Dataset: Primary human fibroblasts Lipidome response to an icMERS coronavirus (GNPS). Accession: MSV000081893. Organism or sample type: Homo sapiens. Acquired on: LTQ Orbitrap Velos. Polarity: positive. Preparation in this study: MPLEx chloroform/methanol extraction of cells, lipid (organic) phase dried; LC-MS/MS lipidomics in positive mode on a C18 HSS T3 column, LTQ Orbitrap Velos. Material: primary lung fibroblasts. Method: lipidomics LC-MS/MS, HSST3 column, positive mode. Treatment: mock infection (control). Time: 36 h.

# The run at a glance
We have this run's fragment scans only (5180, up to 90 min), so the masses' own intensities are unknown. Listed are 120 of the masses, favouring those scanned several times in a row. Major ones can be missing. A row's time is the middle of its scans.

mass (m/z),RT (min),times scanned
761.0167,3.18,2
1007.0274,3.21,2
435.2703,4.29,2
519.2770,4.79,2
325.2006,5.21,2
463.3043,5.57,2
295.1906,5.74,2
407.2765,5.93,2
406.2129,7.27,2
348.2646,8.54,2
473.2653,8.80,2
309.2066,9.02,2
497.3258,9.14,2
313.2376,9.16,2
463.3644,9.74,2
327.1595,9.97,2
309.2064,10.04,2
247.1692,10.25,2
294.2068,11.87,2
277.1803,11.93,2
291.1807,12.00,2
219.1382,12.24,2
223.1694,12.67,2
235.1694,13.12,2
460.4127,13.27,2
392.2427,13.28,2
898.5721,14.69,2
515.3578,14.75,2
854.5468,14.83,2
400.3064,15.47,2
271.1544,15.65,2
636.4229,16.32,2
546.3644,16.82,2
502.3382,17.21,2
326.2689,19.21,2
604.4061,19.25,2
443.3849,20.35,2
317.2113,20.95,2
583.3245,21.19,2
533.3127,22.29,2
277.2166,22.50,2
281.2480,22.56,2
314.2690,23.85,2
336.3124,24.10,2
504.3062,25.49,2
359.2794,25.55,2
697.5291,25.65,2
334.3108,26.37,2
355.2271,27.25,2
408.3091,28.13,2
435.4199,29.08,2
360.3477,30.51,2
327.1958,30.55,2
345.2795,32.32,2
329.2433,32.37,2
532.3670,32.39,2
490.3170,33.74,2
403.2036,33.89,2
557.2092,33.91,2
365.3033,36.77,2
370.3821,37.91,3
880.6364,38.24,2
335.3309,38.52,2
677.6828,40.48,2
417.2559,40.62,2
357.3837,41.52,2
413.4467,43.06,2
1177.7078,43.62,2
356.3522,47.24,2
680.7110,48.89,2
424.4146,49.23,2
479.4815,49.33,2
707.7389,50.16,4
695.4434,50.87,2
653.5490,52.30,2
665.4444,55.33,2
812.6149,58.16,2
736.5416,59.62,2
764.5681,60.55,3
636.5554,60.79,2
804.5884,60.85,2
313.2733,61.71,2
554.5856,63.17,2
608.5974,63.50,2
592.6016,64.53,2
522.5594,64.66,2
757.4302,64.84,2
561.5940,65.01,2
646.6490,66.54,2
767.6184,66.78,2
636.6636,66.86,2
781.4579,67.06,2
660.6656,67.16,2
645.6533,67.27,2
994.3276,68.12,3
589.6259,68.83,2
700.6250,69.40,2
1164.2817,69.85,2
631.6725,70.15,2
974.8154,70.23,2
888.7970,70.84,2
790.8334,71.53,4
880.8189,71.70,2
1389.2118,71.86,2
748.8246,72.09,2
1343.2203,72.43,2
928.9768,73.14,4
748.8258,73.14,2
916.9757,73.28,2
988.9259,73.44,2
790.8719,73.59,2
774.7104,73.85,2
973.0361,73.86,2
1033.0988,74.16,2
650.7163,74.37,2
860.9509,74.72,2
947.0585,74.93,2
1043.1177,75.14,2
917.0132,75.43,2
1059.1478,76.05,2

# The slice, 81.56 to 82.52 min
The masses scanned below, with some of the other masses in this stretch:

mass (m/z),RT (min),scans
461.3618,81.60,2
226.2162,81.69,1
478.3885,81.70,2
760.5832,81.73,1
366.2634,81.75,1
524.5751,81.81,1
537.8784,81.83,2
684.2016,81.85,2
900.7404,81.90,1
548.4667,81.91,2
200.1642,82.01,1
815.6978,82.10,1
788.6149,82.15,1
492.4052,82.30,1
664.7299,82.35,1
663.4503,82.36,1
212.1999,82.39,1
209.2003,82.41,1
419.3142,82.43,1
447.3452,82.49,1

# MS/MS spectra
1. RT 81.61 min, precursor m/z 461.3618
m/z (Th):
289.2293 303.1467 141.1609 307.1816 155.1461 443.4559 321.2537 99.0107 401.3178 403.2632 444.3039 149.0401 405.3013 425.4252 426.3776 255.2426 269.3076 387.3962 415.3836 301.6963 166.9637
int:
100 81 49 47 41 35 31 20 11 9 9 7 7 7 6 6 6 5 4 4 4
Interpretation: Best ion formula, uncertain: C29H49O4+. A better scan would help confirm this. Some main peaks are unassigned, so the spectrum may be mixed.

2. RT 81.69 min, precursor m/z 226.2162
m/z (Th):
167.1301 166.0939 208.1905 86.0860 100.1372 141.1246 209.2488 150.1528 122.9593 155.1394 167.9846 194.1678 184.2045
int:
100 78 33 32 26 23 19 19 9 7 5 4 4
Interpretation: Best ion formula, uncertain: C14H28NO+. Some main peaks are unassigned, so the spectrum may be mixed.

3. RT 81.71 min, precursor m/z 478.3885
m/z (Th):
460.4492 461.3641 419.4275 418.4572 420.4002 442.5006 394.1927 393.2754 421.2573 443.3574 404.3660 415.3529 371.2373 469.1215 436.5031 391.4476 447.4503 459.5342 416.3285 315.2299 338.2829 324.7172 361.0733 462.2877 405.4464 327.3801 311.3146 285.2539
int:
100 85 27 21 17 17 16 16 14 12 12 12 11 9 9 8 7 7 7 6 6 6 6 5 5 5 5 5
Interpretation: Best ion formula, uncertain: C29H52NO4+.

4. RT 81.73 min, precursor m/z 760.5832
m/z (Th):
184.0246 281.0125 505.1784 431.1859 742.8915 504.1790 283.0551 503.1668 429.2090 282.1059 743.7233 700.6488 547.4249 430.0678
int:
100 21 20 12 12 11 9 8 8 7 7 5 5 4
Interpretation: Best ion formula, uncertain: C42H83NO8P+. (p = 0.83). Class: Glycerophospholipids.
Peak assignments:
  184.0246 = C7H6NO5+

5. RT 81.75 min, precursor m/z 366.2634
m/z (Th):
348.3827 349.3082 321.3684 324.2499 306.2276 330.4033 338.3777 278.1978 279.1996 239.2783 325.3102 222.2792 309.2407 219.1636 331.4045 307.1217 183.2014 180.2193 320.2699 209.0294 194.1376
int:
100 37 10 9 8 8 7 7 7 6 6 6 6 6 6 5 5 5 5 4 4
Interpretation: Best ion formula, uncertain: C21H36NO4+. A better scan would help confirm this. Some main peaks are unassigned, so the spectrum may be mixed.

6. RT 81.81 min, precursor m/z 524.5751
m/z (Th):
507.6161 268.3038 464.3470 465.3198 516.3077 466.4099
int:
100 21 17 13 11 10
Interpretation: Best ion formula, uncertain: C35H74NO+. A better scan would help confirm this.

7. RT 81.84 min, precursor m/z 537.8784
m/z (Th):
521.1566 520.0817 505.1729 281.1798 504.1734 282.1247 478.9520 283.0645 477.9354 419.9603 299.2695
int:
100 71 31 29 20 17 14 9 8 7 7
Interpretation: Likely inorganic or metal-containing ion. A better scan would help confirm this. (p = 0.78)

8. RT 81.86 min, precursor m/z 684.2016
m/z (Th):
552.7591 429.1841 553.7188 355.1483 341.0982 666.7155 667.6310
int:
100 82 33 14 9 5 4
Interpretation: Likely siloxane background ion. A better scan would help confirm this. (p = 0.93)

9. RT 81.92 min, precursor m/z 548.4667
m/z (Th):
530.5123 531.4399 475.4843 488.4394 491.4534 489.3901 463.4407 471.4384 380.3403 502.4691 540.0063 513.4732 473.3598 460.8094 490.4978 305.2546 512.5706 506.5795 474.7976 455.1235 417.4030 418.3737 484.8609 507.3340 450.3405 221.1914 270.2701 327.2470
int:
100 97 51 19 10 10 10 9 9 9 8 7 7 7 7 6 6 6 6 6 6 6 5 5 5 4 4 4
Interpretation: Best ion formula, uncertain: C34H62NO4+.

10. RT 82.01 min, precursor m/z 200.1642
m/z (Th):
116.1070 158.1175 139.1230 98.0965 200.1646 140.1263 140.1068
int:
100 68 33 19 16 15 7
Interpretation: Ion C11H22NO2+, likely [M+H]+ of C11H21NO2; structure open. (p = 0.74).
Peak assignments:
  98.0965 = C6H12N+
  116.1070 = C6H14NO+
  140.1068 = C8H14NO+
  158.1175 = C8H16NO2+
  200.1646 = precursor

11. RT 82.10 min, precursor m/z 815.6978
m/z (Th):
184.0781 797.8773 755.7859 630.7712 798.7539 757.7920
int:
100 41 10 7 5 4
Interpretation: The ion is C47H96N2O6P+. Some main peaks are unassigned, so the spectrum may be mixed.

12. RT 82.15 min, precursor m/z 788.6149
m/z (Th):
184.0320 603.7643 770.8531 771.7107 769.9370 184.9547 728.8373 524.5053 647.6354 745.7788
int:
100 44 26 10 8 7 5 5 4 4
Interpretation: Best ion formula, uncertain: C44H87NO8P+. (p = 0.59). Class: Glycerophospholipids.
Peak assignments:
  524.5053 = C33H66NO3+
  647.6354 = C43H83O3+

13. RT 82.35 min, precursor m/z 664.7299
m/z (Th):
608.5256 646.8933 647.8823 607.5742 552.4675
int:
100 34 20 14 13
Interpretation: Likely inorganic or metal-containing ion. A better scan would help confirm this. (p = 0.71)

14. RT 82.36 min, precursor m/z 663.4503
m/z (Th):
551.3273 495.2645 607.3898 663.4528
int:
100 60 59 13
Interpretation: [M+H]+ of C42H63O4P; probably Tris(2,4-di-tert-butylphenyl)phosphate, CC(C)(C)c1ccc(OP(=O)(Oc2ccc(C(C)(C)C)cc2C(C)(C)C)Oc2ccc(C(C)(C)C)cc2C(C)(C)C)c(C(C)(C)C)c1 or a near isomer. (p = 0.75). Class: Organic phosphoric acids and derivatives.
Possible structures for C42H63O4P [M+H]+ (probability):
  Tris(2,4-di-tert-butylphenyl)phosphate, CC(C)(C)c1ccc(OP(=O)(Oc2ccc(C(C)(C)C)cc2C(C)(C)C)Oc2ccc(C(C)(C)C)cc2C(C)(C)C)c(C(C)(C)C)c1: 49%
  tris(3,5-ditert-butylphenyl) phosphate, CC(C)(C)c1cc(OP(=O)(Oc2cc(C(C)(C)C)cc(C(C)(C)C)c2)Oc2cc(C(C)(C)C)cc(C(C)(C)C)c2)cc(C(C)(C)C)c1: 4%
  none of these: 47%
Peak assignments:
  495.2645 = C30H40O4P+
  551.3273 = C34H48O4P+
  607.3898 = C38H56O4P+
  663.4528 = precursor

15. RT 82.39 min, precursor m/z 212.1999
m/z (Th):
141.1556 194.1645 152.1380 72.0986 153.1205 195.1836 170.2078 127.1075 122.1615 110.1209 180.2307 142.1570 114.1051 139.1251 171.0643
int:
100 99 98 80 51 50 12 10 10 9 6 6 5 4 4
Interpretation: Best ion formula, uncertain: C13H26NO+. A better scan would help confirm this. Some main peaks are unassigned, so the spectrum may be mixed.

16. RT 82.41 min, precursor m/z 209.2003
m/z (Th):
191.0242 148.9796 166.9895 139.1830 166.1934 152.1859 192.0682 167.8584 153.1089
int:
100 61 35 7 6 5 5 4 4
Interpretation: Best ion formula, uncertain: C13H25N2+. A better scan would help confirm this. Some main peaks are unassigned, so the spectrum may be mixed.

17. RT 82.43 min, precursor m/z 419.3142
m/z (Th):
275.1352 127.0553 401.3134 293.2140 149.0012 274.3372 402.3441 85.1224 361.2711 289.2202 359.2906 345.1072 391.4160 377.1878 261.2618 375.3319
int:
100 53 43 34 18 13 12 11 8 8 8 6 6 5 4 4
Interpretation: Best ion formula, uncertain: C26H43O4+. A better scan would help confirm this. Some main peaks are unassigned, so the spectrum may be mixed.

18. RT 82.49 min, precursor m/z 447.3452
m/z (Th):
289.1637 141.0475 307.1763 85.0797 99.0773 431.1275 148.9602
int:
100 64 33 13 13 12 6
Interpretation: Best ion formula, uncertain: C28H47O4+. A better scan would help confirm this. Some main peaks are unassigned, so the spectrum may be mixed.

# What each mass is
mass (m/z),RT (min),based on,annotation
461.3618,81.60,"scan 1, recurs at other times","tentatively C29H49O4+ (the spectrum may be mixed) (perhaps background, or a peak's tail)"
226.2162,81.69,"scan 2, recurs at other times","tentatively C14H28NO+ (the spectrum may be mixed) (perhaps background, or a peak's tail)"
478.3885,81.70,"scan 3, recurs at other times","tentatively C29H52NO4+ (perhaps background, or a peak's tail)"
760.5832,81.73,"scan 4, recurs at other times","tentatively C42H83NO8P+ (perhaps background, or a peak's tail)"
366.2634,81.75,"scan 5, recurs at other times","tentatively C21H36NO4+ (the spectrum may be mixed) (perhaps background, or a peak's tail)"
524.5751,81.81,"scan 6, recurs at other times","tentatively C35H74NO+ (perhaps background, or a peak's tail)"
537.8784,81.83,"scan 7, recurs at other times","probably an inorganic or metal-containing ion (perhaps background, or a peak's tail)"
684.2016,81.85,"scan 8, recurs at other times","probably a siloxane background ion (perhaps background, or a peak's tail)"
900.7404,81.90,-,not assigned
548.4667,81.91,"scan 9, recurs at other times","tentatively C34H62NO4+ (perhaps background, or a peak's tail)"
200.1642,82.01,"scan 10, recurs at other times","probably C11H21NO2 [M+H]+ (perhaps background, or a peak's tail)"
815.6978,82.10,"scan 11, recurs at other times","probably C47H96N2O6P+ (the spectrum may be mixed) (perhaps background, or a peak's tail)"
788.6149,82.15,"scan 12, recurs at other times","tentatively C44H87NO8P+ (perhaps background, or a peak's tail)"
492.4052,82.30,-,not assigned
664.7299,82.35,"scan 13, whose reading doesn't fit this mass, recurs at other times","not assigned (perhaps background, or a peak's tail)"
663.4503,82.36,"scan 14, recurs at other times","likely Tris(2,4-di-tert-butylphenyl)phosphate or an isomer, C42H63O4P [M+H]+, usually a lab contaminant (perhaps background, or a peak's tail)"
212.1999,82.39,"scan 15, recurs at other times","tentatively C13H26NO+ (the spectrum may be mixed) (perhaps background, or a peak's tail)"
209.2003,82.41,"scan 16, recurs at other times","tentatively C13H25N2+ (the spectrum may be mixed) (perhaps background, or a peak's tail)"
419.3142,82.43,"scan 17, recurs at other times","tentatively C26H43O4+ (the spectrum may be mixed) (perhaps background, or a peak's tail)"
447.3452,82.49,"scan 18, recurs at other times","tentatively C28H47O4+ (the spectrum may be mixed) (perhaps background, or a peak's tail)"